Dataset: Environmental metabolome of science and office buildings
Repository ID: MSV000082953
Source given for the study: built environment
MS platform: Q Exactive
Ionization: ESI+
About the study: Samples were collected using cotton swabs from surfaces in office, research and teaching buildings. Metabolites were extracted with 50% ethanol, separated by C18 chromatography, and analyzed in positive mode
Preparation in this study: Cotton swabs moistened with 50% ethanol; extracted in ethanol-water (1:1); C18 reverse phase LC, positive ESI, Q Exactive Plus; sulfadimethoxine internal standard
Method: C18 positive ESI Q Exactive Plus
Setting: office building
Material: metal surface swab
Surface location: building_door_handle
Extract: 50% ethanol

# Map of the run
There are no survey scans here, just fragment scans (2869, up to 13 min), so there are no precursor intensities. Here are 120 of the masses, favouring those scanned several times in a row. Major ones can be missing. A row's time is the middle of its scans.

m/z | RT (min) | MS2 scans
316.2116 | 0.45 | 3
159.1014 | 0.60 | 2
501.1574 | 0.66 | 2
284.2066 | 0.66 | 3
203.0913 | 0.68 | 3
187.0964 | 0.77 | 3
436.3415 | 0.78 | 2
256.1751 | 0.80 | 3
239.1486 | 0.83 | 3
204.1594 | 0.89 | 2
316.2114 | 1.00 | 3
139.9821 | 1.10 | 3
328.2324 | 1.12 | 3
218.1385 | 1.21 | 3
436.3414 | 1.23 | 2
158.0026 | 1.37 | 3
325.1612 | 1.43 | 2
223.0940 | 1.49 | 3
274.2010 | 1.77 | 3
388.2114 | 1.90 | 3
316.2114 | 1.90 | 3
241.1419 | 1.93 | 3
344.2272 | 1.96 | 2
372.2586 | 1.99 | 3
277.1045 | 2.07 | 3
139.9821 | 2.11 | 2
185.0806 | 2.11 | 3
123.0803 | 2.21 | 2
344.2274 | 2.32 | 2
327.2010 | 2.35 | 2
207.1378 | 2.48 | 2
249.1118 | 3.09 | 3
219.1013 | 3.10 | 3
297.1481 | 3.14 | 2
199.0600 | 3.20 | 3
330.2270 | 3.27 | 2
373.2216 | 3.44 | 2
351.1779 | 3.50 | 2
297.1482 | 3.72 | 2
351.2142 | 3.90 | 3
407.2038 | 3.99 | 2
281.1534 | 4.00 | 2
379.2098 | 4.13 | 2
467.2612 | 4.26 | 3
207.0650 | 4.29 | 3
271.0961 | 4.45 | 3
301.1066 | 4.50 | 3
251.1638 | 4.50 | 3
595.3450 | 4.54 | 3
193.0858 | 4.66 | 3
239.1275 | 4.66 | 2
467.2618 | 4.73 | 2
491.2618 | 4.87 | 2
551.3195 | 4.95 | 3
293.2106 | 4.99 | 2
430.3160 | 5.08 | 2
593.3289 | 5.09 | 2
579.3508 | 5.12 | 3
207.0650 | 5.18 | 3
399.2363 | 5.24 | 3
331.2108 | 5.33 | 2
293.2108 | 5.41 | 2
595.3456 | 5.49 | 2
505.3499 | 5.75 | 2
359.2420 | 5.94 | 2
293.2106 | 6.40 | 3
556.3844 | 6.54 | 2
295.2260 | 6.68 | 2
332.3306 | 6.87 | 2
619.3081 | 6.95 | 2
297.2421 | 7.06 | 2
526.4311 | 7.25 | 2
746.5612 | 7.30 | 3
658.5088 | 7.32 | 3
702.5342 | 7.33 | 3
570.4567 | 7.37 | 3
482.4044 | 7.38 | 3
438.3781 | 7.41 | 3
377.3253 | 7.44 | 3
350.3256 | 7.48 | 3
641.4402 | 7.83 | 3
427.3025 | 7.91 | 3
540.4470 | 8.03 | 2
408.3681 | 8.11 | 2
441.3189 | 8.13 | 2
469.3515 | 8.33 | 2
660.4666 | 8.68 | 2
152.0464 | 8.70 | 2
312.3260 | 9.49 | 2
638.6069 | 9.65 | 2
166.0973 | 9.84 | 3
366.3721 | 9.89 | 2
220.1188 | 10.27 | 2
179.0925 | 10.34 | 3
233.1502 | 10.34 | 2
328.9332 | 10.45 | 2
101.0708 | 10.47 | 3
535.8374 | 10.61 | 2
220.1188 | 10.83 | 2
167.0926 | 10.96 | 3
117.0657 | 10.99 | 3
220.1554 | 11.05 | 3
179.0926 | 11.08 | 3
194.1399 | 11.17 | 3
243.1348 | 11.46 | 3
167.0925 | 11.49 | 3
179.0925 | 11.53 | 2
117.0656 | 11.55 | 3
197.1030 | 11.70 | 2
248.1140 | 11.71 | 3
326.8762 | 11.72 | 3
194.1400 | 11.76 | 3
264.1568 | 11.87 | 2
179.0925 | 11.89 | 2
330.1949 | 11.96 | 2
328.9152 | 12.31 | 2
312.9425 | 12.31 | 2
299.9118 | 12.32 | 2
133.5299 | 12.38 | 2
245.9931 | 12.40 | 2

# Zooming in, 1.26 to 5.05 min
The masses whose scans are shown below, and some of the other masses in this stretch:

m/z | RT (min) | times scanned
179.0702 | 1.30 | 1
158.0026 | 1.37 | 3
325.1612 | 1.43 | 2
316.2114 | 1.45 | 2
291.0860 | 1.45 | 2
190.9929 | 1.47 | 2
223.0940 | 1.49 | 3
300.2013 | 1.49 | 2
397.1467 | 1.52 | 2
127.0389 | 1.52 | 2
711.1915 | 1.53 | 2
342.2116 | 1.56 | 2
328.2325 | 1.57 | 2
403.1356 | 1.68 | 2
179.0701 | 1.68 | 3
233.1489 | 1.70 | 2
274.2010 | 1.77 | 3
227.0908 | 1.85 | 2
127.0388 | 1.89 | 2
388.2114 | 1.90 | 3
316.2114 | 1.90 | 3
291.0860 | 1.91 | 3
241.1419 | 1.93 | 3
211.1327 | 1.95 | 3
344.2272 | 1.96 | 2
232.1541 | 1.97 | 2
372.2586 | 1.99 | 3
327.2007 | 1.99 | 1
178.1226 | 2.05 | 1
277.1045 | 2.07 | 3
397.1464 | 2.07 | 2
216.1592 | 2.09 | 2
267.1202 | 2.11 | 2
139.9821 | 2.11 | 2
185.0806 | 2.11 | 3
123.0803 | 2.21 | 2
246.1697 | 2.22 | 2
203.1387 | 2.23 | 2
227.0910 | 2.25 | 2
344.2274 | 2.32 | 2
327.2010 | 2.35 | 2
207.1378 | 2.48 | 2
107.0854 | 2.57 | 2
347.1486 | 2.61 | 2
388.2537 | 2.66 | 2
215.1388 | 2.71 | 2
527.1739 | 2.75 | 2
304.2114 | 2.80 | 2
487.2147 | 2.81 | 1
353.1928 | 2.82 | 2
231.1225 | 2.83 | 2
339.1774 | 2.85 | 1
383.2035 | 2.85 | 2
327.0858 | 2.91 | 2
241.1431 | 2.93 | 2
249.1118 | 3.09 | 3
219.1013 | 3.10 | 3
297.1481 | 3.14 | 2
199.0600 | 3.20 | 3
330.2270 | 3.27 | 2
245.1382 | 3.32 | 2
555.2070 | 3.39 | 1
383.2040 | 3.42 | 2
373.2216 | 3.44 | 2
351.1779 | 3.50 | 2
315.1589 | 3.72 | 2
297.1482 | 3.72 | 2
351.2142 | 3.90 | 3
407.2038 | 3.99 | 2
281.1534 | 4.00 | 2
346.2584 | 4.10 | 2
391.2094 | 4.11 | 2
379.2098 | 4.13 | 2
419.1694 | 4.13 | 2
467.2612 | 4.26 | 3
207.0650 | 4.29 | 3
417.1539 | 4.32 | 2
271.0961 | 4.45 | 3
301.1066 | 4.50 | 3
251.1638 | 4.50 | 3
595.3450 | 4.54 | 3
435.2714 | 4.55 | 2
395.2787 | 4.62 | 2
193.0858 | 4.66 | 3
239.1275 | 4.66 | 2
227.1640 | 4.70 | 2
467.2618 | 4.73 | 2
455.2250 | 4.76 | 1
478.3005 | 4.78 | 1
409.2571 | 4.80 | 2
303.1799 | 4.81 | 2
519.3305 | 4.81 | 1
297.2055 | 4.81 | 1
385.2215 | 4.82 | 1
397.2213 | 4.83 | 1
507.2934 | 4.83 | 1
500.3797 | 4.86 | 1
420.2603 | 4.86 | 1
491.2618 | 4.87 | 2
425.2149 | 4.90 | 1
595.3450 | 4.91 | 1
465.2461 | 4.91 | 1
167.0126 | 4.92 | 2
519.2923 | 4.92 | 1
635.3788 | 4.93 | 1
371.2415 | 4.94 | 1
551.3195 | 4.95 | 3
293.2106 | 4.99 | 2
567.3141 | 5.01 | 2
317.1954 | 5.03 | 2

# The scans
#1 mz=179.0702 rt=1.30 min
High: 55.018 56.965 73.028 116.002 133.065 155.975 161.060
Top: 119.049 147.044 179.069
Ion C10H11O3+, likely [M+H]+ of C10H10O3; structure open. (p = 0.96).
Chance of each structure for C10H10O3 [M+H]+: Coniferyl aldehyde, COc1cc(C=CC=O)ccc1O 22% | 3-(3-hydroxy-4-methoxyphenyl)prop-2-enal, COc1ccc(C=CC=O)cc1O 6% | Methyl 4-hydroxycinnamate, COC(=O)C=Cc1ccc(O)cc1 3% | something else 69%
Peaks: 55.018: C3H3O+ (C7H8O2 lost) | 73.028: C3H5O2+ (C7H6O lost) | 119.049: C8H7O+ (C2H4O2 lost) | 133.065: C9H9O+ (CH2O2 lost) | 147.044: C9H7O2+ (CH4O lost) | 161.060: C10H9O2+ (H2O lost) | 179.069: precursor

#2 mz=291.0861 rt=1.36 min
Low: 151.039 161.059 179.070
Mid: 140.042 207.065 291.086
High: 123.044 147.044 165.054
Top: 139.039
epicatechin, C15H14O6, [M+H]+, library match (level 2). SMILES Oc1cc(O)c2c(c1)OC(c1ccc(O)c(O)c1)C(O)C2 Alternative with the same formula: 3`,4,4`,5,7-Pentahydroxyflavan (Oc1cc(O)c2c(c1)OC(c1ccc(O)c(O)c1)CC2O).
Peaks: 123.044: C7H7O2+ (C8H8O4 lost) | 139.039: C7H7O3+ (C8H8O3 lost) | 147.044: C9H7O2+ (C6H8O4 lost) | 151.039: C8H7O3+ (C7H8O3 lost) | 161.059: C10H9O2+ (C5H6O4 lost) | 165.054: C9H9O3+ (C6H6O3 lost) | 179.070: C10H11O3+ (C5H4O3 lost) | 207.065: C11H11O4+ (C4H4O2 lost) | 291.086: precursor

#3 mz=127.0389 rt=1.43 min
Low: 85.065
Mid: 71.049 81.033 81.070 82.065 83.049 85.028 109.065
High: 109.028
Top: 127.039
Composition C6H7O3+; not identified further. (p = 1.00).
Peaks: 71.049: C4H7O+ (C2O2 lost) | 81.033: C5H5O+ (CH2O2 lost) | 83.049: C5H7O+ (CO2 lost) | 85.028: C4H5O2+ (C2H2O lost) | 109.028: C6H5O2+ (H2O lost) | 127.039: precursor

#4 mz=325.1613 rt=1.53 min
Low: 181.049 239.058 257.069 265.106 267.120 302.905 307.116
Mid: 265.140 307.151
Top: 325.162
Ion C15H26NaO6+, likely [M+Na]+ of C15H26O6; structure open. (p = 0.92).
Peaks: 265.140: C13H22NaO4+ (C2H4O2 lost) | 267.120: C12H20NaO5+ (C3H6O lost) | 307.151: C15H24NaO5+ (H2O lost) | 325.162: precursor

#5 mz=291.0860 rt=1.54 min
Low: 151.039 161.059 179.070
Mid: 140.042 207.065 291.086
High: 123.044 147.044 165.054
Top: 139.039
epicatechin, C15H14O6, [M+H]+, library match (level 2). SMILES Oc1cc(O)c2c(c1)OC(c1ccc(O)c(O)c1)C(O)C2 The spectrum does not separate it from 3`,4,4`,5,7-Pentahydroxyflavan (Oc1cc(O)c2c(c1)OC(c1ccc(O)c(O)c1)CC2O).
Peaks: 123.044: C7H7O2+ (C8H8O4 lost) | 139.039: C7H7O3+ (C8H8O3 lost) | 147.044: C9H7O2+ (C6H8O4 lost) | 151.039: C8H7O3+ (C7H8O3 lost) | 161.059: C10H9O2+ (C5H6O4 lost) | 165.054: C9H9O3+ (C6H6O3 lost) | 179.070: C10H11O3+ (C5H4O3 lost) | 207.065: C11H11O4+ (C4H4O2 lost) | 291.086: precursor

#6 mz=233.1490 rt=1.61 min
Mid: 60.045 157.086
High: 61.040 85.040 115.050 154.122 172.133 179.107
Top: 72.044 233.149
Composition C10H21N2O4+; not identified further. (p = 0.99).
Peaks: 60.045: C2H6NO+ (C8H15NO3 lost) | 72.044: C3H6NO+ (C7H15NO3 lost) | 85.040: C3H5N2O+ (C7H16O3 lost) | 115.050: C4H7N2O2+ (C6H14O2 lost) | 154.122: C9H16NO+ (CH5NO3 lost) | 157.086: C8H13O3+ (C2H8N2O lost) | 172.133: C9H18NO2+ (CH3NO2 lost) | 233.149: precursor

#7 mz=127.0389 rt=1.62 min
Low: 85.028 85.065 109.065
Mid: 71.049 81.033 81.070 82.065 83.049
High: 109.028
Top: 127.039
Composition C6H7O3+; not identified further. (p = 1.00).
Peaks: 71.049: C4H7O+ (C2O2 lost) | 81.033: C5H5O+ (CH2O2 lost) | 83.049: C5H7O+ (CO2 lost) | 85.028: C4H5O2+ (C2H2O lost) | 109.028: C6H5O2+ (H2O lost) | 127.039: precursor

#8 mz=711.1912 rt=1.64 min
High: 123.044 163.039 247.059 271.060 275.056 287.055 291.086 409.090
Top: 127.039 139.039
Ion C35H35O16+, likely [M+H]+ of C35H34O16; structure open. (p = 0.97).
Chance of each structure for C35H34O16 [M+H]+: Oc1cc(O)c2c(c1)OC(c1ccc(O)c(O)c1)C(OC1OCC(O)C(O)C1O)C2c1c(O)cc(O)c2c1OC(c1ccc(O)c(O)c1)C(O)C2 (in silico) 16% | Oc1cc(O)c2c(c1)OC(c1ccc(O)c(O)c1)C(O)C2c1c(OC2OCC(O)C(O)C2O)cc(O)c2c1OC(c1ccc(O)c(O)c1)C(O)C2 6% | something else 78%
Peaks: 123.044: C7H7O2+ | 127.039: C6H7O3+ | 139.039: C7H7O3+ | 163.039: C9H7O3+ | 247.059: C13H11O5+ | 271.060: C15H11O5+ | 275.056: C14H11O6+ | 287.055: C15H11O6+ | 291.086: C15H15O6+ | 409.090: C22H17O8+

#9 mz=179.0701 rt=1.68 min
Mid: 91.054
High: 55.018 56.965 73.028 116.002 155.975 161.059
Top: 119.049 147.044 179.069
Ion C10H11O3+, likely [M+H]+ of C10H10O3; structure open. (p = 0.96).
Chance of each structure for C10H10O3 [M+H]+: Coniferyl aldehyde, COc1cc(C=CC=O)ccc1O 22% | 3-(3-hydroxy-4-methoxyphenyl)prop-2-enal, COc1ccc(C=CC=O)cc1O 6% | Methyl 4-hydroxycinnamate, COC(=O)C=Cc1ccc(O)cc1 3% | something else 69%
Peaks: 55.018: C3H3O+ (C7H8O2 lost) | 73.028: C3H5O2+ (C7H6O lost) | 91.054: C7H7+ (C3H4O3 lost) | 119.049: C8H7O+ (C2H4O2 lost) | 147.044: C9H7O2+ (CH4O lost) | 161.059: C10H9O2+ (H2O lost) | 179.069: precursor

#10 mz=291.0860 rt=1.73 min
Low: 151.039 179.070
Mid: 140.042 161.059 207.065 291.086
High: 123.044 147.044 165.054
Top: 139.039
epicatechin, C15H14O6, [M+H]+, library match (level 2). SMILES O1c2cc(O)cc(O)c2CC(O)C1c1ccc(O)c(O)c1 The spectrum does not separate it from 3`,4,4`,5,7-Pentahydroxyflavan (Oc1cc(O)c2c(c1)OC(c1ccc(O)c(O)c1)CC2O).
Peaks: 123.044: C7H7O2+ (C8H8O4 lost) | 139.039: C7H7O3+ (C8H8O3 lost) | 147.044: C9H7O2+ (C6H8O4 lost) | 151.039: C8H7O3+ (C7H8O3 lost) | 161.059: C10H9O2+ (C5H6O4 lost) | 165.054: C9H9O3+ (C6H6O3 lost) | 179.070: C10H11O3+ (C5H4O3 lost) | 207.065: C11H11O4+ (C4H4O2 lost) | 291.086: precursor

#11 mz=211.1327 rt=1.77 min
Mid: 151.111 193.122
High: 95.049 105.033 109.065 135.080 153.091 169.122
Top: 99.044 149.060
Composition C12H19O3+; not identified further. (p = 1.00).
Peaks: 95.049: C6H7O+ (C6H12O2 lost) | 99.044: C5H7O2+ (C7H12O lost) | 105.033: C7H5O+ | 109.065: C7H9O+ (C5H10O2 lost) | 135.080: C9H11O+ (C3H8O2 lost) | 149.060: C9H9O2+ | 151.111: C10H15O+ (C2H4O2 lost) | 153.091: C9H13O2+ (C3H6O lost) | 169.122: C10H17O2+ (C2H2O lost) | 193.122: C12H17O2+ (H2O lost)

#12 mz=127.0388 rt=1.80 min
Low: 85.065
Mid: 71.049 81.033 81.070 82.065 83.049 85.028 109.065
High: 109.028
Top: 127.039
Composition C6H7O3+; not identified further. (p = 1.00).
Peaks: 71.049: C4H7O+ (C2O2 lost) | 81.033: C5H5O+ (CH2O2 lost) | 83.049: C5H7O+ (CO2 lost) | 85.028: C4H5O2+ (C2H2O lost) | 109.028: C6H5O2+ (H2O lost) | 127.039: precursor

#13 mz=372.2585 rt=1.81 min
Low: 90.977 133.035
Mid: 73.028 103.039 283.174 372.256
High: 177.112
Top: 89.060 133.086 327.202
Ion C16H38NO8+, likely [M+NH4]+ of C16H34O8; structure open. (p = 0.93).
Chance of each structure for C16H34O8 [M+NH4]+: CCOCCOCCOCCOCCOCCOCCOCCO 20% | something else 80%
Peaks: 73.028: C3H5O2+ | 89.060: C4H9O2+ | 103.039: C4H7O3+ | 133.086: C6H13O3+ | 177.112: C8H17O4+ | 327.202: C14H31O8+ (C2H7N lost) | 372.256: precursor

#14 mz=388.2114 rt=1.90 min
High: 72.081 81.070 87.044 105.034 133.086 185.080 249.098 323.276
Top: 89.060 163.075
Ion formula probably C22H30NO5+. (p = 0.57).
Peaks: 81.070: C6H9+ | 87.044: C4H7O2+ | 105.034: C7H5O+ | 163.075: C10H11O2+ | 185.080: C9H13O4+

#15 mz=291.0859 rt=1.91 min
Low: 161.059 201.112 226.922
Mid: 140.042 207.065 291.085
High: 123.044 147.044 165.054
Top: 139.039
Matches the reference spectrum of epicatechin. Formula C15H14O6, ion [M+H]+, structure O1c2cc(O)cc(O)c2CC(O)C1c1ccc(O)c(O)c1. The isomer 3`,4,4`,5,7-Pentahydroxyflavan (Oc1cc(O)c2c(c1)OC(c1ccc(O)c(O)c1)CC2O) fits about as well.
Peaks: 123.044: C7H7O2+ (C8H8O4 lost) | 139.039: C7H7O3+ (C8H8O3 lost) | 147.044: C9H7O2+ (C6H8O4 lost) | 161.059: C10H9O2+ (C5H6O4 lost) | 165.054: C9H9O3+ (C6H6O3 lost) | 207.065: C11H11O4+ (C4H4O2 lost) | 291.085: precursor

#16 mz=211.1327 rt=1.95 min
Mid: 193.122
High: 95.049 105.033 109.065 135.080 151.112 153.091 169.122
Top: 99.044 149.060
Composition C12H19O3+; not identified further. (p = 1.00).
Peaks: 95.049: C6H7O+ (C6H12O2 lost) | 99.044: C5H7O2+ (C7H12O lost) | 105.033: C7H5O+ | 109.065: C7H9O+ (C5H10O2 lost) | 135.080: C9H11O+ (C3H8O2 lost) | 149.060: C9H9O2+ | 151.112: C10H15O+ (C2H4O2 lost) | 153.091: C9H13O2+ (C3H6O lost) | 169.122: C10H17O2+ (C2H2O lost) | 193.122: C12H17O2+ (H2O lost)

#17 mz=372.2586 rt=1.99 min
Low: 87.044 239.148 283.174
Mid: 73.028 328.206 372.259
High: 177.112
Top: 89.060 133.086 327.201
Ion C16H38NO8+, likely [M+NH4]+ of C16H34O8; structure open. (p = 0.94). Class: Organooxygen compounds.
Chance of each structure for C16H34O8 [M+NH4]+: CCOCCOCCOCCOCCOCCOCCOCCO 20% | something else 80%
Peaks: 73.028: C3H5O2+ | 89.060: C4H9O2+ | 133.086: C6H13O3+ | 177.112: C8H17O4+ | 327.201: C14H31O8+ (C2H7N lost) | 372.259: precursor

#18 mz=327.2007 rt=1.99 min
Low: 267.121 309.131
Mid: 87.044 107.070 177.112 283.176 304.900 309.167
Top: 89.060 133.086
[M+H]+ of C14H30O8: heptaethylene glycol, OCCOCCOCCOCCOCCOCCOCCO. (p = 0.97).
Chance of each structure for C14H30O8 [M+H]+: heptaethylene glycol, OCCOCCOCCOCCOCCOCCOCCO 97% | something else 3%
Peaks: 87.044: C4H7O2+ | 89.060: C4H9O2+ | 107.070: C4H11O3+ | 133.086: C6H13O3+ (C8H18O5 lost) | 177.112: C8H17O4+ (C6H14O4 lost) | 283.176: C12H27O7+ (C2H4O lost)

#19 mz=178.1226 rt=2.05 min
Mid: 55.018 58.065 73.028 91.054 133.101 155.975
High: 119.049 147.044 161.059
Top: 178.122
Composition C11H16NO+; not identified further. (p = 0.94).
Chance of each structure for C11H16NO [M]+: trimethyl(phenacyl)azanium, C[N+](C)(C)CC(=O)c1ccccc1 33% | something else 67%
Peaks: 55.018: C3H3O+ (C8H13N lost) | 58.065: C3H8N+ (C8H8O lost) | 91.054: C7H7+ (C4H9NO lost) | 119.049: C8H7O+ (C3H9N lost) | 133.101: C10H13+ (CH3NO lost) | 178.122: precursor

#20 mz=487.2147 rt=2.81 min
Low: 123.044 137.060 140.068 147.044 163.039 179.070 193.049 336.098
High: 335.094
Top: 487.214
Ion C21H36NaO11+, likely [M+Na]+ of C21H36O11; structure open. (p = 0.97).
Peaks: 123.044: C7H7O2+ | 137.060: C8H9O2+ | 147.044: C9H7O2+ | 163.039: C9H7O3+ | 179.070: C10H11O3+ | 335.094: C11H20NaO10+ (C10H16O lost) | 487.214: precursor

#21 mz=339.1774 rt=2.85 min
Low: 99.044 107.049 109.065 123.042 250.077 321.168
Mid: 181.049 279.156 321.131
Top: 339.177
Ion C16H28NaO6+, likely [M+Na]+ of C16H28O6; structure open. (p = 0.97).
Chance of each structure for C16H28O6 [M+Na]+: CCCC(O)CC1CC(O)C=CC(O)C(O)C(C)(C)C(=O)O1 13% | something else 87%
Peaks: 99.044: C5H7O2+ | 107.049: C7H7O+ | 109.065: C7H9O+ | 123.042: C5H8NaO2+ | 181.049: C9H9O4+ | 279.156: C14H24NaO4+ (C2H4O2 lost) | 321.168: C16H26NaO5+ (H2O lost) | 339.177: precursor

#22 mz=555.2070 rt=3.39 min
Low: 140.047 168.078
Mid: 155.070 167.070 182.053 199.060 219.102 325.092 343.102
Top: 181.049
Ion C26H35O13+, likely [M+H]+ of C26H34O13; structure open. (p = 0.99).
Chance of each structure for C26H34O13 [M+H]+: COc1cc(C(=O)OCC2OC(Oc3c(OC)cc(CCCO)cc3OC)C(O)C(O)C2O)cc(OC)c1O (in silico) 12% | something else 88%
Peaks: 155.070: C8H11O3+ | 167.070: C9H11O3+ | 181.049: C9H9O4+ | 199.060: C9H11O5+ | 219.102: C13H15O3+ | 325.092: C15H17O8+ | 343.102: C15H19O9+

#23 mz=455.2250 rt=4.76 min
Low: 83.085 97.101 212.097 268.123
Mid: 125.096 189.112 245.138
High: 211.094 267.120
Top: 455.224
Ion formula probably C21H36NaO9+.
Peaks: 83.085: C6H11+ | 97.101: C7H13+ | 125.096: C8H13O+ | 189.112: C9H17O4+ | 211.094: C9H16NaO4+ | 245.138: C12H21O5+ | 267.120: C12H20NaO5+ (C9H16O4 lost) | 455.224: precursor

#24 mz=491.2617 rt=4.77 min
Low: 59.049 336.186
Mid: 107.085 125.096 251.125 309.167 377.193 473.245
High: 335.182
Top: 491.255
Fragments with one fitting formula: 125.096 C8H13O+, 107.085 C8H11+, 59.049 C3H7O+. No formula scored well. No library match.

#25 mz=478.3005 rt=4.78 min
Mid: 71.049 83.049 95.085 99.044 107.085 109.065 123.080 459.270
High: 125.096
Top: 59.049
Ion C23H44NO9+, likely [M+NH4]+ of C23H40O9; structure open. (p = 0.85).
Peaks: 59.049: C3H7O+ | 71.049: C4H7O+ | 83.049: C5H7O+ | 95.085: C7H11+ | 99.044: C5H7O2+ | 107.085: C8H11+ | 109.065: C7H9O+ | 123.080: C8H11O+ | 125.096: C8H13O+

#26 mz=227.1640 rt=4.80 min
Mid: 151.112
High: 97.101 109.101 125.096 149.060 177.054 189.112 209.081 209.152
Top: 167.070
Ion C13H23O3+, likely [M+H]+ of C13H22O3; structure open.

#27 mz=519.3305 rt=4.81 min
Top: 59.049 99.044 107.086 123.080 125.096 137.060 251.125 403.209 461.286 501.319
Ion formula probably C30H47O7+. This spectrum alone may not be enough to confirm it. (p = 0.61).
Peaks: 59.049: C3H7O+ | 99.044: C5H7O2+ | 107.086: C8H11+ | 123.080: C8H11O+ | 125.096: C8H13O+ | 137.060: C8H9O2+ | 501.319: C30H45O6+ (H2O lost)

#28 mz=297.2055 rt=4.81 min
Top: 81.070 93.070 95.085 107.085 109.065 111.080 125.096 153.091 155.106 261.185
Ion formula probably C17H29O4+. (p = 0.56).
Peaks: 81.070: C6H9+ | 93.070: C7H9+ | 95.085: C7H11+ | 107.085: C8H11+ (C9H18O4 lost) | 109.065: C7H9O+ (C10H20O3 lost) | 111.080: C7H11O+ (C10H18O3 lost) | 125.096: C8H13O+ (C9H16O3 lost) | 153.091: C9H13O2+ (C8H16O2 lost) | 155.106: C9H15O2+ (C8H14O2 lost) | 261.185: C17H25O2+ (2 H2O lost)

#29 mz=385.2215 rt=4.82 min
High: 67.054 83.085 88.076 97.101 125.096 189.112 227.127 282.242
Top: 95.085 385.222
Ion formula probably C20H33O7+. This ion alone may not settle the call. (p = 0.82).
Peaks: 67.054: C5H7+ | 83.085: C6H11+ | 95.085: C7H11+ | 97.101: C7H13+ | 125.096: C8H13O+ | 189.112: C9H17O4+ (C11H16O3 lost) | 227.127: C12H19O4+ (C8H14O3 lost) | 385.222: precursor

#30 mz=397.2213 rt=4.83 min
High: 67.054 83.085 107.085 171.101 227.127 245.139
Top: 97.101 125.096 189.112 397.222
Ion formula probably C21H33O7+. This ion alone may not settle the call. (p = 0.54).
Peaks: 67.054: C5H7+ | 83.085: C6H11+ | 97.101: C7H13+ | 107.085: C8H11+ | 125.096: C8H13O+ | 171.101: C9H15O3+ | 189.112: C9H17O4+ | 227.127: C12H19O4+ (C9H14O3 lost) | 245.139: C12H21O5+ (C9H12O2 lost) | 397.222: precursor

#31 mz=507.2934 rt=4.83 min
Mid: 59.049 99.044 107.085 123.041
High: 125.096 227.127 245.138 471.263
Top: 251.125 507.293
Fragments with one fitting formula: 125.096 C8H13O+, 107.085 C8H11+, 99.044 C5H7O2+, 59.049 C3H7O+. No formula scored well. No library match.

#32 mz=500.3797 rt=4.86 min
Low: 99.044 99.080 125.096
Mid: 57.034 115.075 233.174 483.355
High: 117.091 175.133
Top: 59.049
Likely PPG (8), CC(O)COC(C)COC(C)COC(C)COC(C)COC(C)COC(C)COC(C)CO (C24H50O9, [M+NH4]+). (p = 0.71). Class: Organooxygen compounds.
Chance of each structure for C24H50O9 [M+NH4]+: PPG (8), CC(O)COC(C)COC(C)COC(C)COC(C)COC(C)COC(C)COC(C)CO 71% | CC(O)COC(C)COC(C)COC(C)COCC(C)OCC(C)OCC(C)OCC(C)O 6% | something else 23%
Peaks: 57.034: C3H5O+ | 59.049: C3H7O+ | 115.075: C6H11O2+ | 117.091: C6H13O2+ | 175.133: C9H19O3+ | 233.174: C12H25O4+

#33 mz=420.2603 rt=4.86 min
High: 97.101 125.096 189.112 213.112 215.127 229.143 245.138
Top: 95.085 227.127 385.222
Ion formula probably C20H38NO8+.
Peaks: 95.085: C7H11+ | 97.101: C7H13+ | 125.096: C8H13O+ | 189.112: C9H17O4+ | 213.112: C11H17O4+ | 215.127: C11H19O4+ | 227.127: C12H19O4+ (C8H19NO4 lost) | 229.143: C12H21O4+ (C8H17NO4 lost) | 245.138: C12H21O5+ (C8H17NO3 lost) | 385.222: C20H33O7+ (H2O + NH3 lost)

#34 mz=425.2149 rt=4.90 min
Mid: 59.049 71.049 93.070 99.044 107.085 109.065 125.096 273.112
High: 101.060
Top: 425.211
Fragments with one fitting formula: 125.096 C8H13O+, 109.065 C7H9O+, 107.085 C8H11+, 101.060 C5H9O2+, 99.044 C5H7O2+, 93.070 C7H9+, 71.049 C4H7O+, 59.049 C3H7O+. No formula scored well. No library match.

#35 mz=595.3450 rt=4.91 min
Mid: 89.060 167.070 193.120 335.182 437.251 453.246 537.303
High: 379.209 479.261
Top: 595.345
Ion C30H52NaO10+, likely [M+Na]+ of C30H52O10; structure open. This scan alone may not settle the call. (p = 0.74).
Peaks: 89.060: C4H9O2+ | 167.070: C9H11O3+ | 193.120: C10H18NaO2+ | 335.182: C17H28NaO5+ | 379.209: C19H32NaO6+ | 453.246: C22H38NaO8+ (C8H14O2 lost) | 479.261: C24H40NaO8+ (C6H12O2 lost) | 537.303: C27H46NaO9+ (C3H6O lost) | 595.345: precursor

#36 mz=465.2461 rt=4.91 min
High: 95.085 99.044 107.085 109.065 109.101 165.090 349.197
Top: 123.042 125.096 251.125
Ion formula probably C23H38NaO8+. (p = 0.56).
Peaks: 95.085: C7H11+ | 99.044: C5H7O2+ | 107.085: C8H11+ | 109.065: C7H9O+ | 109.101: C8H13+ | 123.042: C5H8NaO2+ | 125.096: C8H13O+ | 165.090: C10H13O2+ | 251.125: C12H20NaO4+ | 349.197: C18H30NaO5+ (C5H8O3 lost)

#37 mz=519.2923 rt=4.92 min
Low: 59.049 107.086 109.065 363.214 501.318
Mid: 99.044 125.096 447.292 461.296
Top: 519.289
Fragments with one fitting formula: 125.096 C8H13O+, 109.065 C7H9O+, 107.086 C8H11+, 99.044 C5H7O2+, 59.049 C3H7O+. Ranked ion formulas (unconfirmed): C27H44NaO8+, score 0.29. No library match.

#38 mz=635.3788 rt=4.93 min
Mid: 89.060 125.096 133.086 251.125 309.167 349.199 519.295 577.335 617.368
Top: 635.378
Ion C35H55O10+, likely [M+H]+ of C35H54O10; structure open. This scan alone may not settle the call. (p = 0.73).
Chance of each structure for C35H54O10 [M+H]+: C=C(C)C1CCC(C)=CC1c1c(OC(=O)COCCOCCOC)cc(CCCCC)cc1OC(=O)COCCOCCOC 31% | something else 69%
Peaks: 125.096: C8H13O+ | 519.295: C29H43O8+ (C6H12O2 lost) | 577.335: C32H49O9+ (C3H6O lost) | 617.368: C35H53O9+ (H2O lost) | 635.378: precursor

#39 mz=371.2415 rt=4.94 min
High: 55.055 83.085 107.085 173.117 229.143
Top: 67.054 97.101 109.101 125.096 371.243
Ion C20H35O6+, likely [M+H]+ of C20H34O6; structure open. (p = 0.81).
Peaks: 55.055: C4H7+ | 67.054: C5H7+ | 83.085: C6H11+ | 97.101: C7H13+ | 107.085: C8H11+ | 109.101: C8H13+ | 125.096: C8H13O+ | 173.117: C9H17O3+ (C11H18O3 lost) | 229.143: C12H21O4+ (C8H14O2 lost) | 371.243: precursor

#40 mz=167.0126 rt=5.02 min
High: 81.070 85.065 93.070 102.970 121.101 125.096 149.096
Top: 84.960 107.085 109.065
Reads as inorganic or metal-containing ion. This scan alone may not settle the call. (p = 0.78)

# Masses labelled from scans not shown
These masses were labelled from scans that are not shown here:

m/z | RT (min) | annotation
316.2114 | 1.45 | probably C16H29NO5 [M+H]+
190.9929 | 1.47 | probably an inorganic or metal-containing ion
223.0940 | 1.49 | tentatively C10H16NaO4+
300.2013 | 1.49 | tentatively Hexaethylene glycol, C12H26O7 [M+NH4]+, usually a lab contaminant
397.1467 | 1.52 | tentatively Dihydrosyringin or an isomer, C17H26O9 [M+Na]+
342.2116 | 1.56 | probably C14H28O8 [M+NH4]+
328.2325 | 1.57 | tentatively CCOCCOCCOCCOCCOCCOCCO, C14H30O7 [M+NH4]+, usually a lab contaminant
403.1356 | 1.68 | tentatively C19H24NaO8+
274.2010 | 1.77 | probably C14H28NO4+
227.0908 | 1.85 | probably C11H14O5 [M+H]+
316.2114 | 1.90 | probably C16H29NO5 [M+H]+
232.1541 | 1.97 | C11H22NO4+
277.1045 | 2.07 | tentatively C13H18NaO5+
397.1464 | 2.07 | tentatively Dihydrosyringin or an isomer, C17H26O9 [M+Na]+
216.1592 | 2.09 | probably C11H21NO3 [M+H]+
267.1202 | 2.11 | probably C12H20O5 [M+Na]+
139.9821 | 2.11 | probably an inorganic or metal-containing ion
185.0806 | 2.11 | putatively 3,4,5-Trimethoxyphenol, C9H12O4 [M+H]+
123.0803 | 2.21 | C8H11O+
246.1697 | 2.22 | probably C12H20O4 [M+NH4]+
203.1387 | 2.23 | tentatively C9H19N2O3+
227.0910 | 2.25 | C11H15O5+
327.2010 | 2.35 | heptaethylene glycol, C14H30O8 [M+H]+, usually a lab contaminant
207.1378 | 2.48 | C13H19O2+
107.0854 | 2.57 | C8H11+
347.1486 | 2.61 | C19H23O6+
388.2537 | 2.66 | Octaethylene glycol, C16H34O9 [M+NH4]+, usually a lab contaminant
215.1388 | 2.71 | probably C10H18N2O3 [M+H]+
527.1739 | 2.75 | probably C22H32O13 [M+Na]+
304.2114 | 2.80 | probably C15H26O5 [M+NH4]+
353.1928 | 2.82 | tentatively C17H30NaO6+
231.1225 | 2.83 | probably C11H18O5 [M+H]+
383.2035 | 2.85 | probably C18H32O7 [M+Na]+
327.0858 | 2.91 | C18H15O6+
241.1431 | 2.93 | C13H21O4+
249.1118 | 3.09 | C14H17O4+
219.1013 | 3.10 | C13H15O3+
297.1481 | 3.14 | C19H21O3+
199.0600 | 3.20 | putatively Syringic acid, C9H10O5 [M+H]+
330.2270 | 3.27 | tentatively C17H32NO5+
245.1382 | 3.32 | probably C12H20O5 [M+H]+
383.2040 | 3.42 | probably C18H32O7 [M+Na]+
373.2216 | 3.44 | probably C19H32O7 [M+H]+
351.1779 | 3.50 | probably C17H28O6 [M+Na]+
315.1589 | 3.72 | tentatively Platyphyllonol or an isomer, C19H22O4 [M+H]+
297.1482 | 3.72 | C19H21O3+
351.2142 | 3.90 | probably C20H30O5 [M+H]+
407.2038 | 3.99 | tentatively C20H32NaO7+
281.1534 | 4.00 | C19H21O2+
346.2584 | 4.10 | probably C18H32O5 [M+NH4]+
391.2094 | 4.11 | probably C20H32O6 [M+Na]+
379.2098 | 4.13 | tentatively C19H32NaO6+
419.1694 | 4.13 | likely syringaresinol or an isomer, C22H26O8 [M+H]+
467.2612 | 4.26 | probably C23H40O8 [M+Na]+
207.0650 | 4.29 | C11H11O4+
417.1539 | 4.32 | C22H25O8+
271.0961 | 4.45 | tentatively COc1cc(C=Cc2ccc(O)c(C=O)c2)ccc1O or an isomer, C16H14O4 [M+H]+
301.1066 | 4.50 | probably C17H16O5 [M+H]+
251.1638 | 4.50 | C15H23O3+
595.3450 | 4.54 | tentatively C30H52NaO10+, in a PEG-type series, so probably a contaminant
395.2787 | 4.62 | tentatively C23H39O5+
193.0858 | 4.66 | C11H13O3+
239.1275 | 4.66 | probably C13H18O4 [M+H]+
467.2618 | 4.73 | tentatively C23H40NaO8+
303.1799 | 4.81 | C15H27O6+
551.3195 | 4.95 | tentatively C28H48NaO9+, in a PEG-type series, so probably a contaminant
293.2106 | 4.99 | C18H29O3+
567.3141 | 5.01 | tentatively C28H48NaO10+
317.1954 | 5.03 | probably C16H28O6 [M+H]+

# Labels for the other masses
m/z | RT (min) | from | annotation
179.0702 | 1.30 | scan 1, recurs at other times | probably C10H10O3 [M+H]+ (perhaps background, or a peak's tail)
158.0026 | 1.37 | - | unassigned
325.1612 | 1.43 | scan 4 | probably C15H26O6 [M+Na]+
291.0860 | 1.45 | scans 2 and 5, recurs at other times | putatively epicatechin or an isomer, C15H14O6 [M+H]+ (perhaps background, or a peak's tail)
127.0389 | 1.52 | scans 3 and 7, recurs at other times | C6H7O3+ (perhaps background, or a peak's tail)
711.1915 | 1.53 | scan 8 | probably C35H34O16 [M+H]+
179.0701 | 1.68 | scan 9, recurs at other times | probably C10H10O3 [M+H]+ (perhaps background, or a peak's tail)
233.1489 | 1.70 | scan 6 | C10H21N2O4+
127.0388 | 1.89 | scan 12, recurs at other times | C6H7O3+ (perhaps background, or a peak's tail)
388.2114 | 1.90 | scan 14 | tentatively C22H30NO5+
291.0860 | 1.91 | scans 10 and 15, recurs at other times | putatively epicatechin or an isomer, C15H14O6 [M+H]+ (perhaps background, or a peak's tail)
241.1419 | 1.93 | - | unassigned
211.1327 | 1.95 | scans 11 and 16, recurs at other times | C12H19O3+ (perhaps background, or a peak's tail)
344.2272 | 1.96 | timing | probably [M+NH4]+ of the molecule that gives 327.2007 (heptaethylene glycol), usually a lab contaminant
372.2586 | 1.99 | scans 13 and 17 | probably C16H34O8 [M+NH4]+
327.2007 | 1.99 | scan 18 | heptaethylene glycol, C14H30O8 [M+H]+, usually a lab contaminant
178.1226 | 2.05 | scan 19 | C11H16NO+
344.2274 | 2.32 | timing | probably [M+NH4]+ of the molecule that gives 327.2010 (heptaethylene glycol), usually a lab contaminant
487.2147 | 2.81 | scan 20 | probably C21H36O11 [M+Na]+
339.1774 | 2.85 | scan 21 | probably C16H28O6 [M+Na]+
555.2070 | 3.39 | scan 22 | probably C26H34O13 [M+H]+
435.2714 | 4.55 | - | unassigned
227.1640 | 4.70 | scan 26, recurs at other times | probably C13H22O3 [M+H]+ (perhaps background, or a peak's tail)
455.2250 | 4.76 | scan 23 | tentatively C21H36NaO9+
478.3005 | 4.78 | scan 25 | probably C23H40O9 [M+NH4]+
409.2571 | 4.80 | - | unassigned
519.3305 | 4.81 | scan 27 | tentatively C30H47O7+
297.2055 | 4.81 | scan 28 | tentatively C17H29O4+
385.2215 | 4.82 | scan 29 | tentatively C20H33O7+
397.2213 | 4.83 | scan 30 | tentatively C21H33O7+
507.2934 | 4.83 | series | likely a PEG-type polymer or detergent, in a series 44.026 Da apart in neutral mass
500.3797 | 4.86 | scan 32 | likely PPG (8), C24H50O9 [M+NH4]+, usually a lab contaminant
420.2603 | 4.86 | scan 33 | tentatively C20H38NO8+
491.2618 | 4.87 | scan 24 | unassigned
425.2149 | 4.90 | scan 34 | unassigned
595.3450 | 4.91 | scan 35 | probably C30H52O10 [M+Na]+, in a PEG-type series, so probably a contaminant
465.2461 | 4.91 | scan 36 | tentatively C23H38NaO8+
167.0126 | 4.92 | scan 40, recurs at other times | probably an inorganic or metal-containing ion (perhaps background, or a peak's tail)
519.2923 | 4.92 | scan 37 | unassigned
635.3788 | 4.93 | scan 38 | probably C35H54O10 [M+H]+
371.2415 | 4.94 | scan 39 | probably C20H34O6 [M+H]+

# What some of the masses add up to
- At 1.99 min, 2 masses probably come from one molecule, heptaethylene glycol (C14H30O8), usually a lab contaminant: 327.2007 [M+H]+ and 344.2272 [M+NH4]+.
- At 2.35 min, 2 masses probably come from one molecule, heptaethylene glycol (C14H30O8), usually a lab contaminant: 327.2010 [M+H]+ and 344.2274 [M+NH4]+.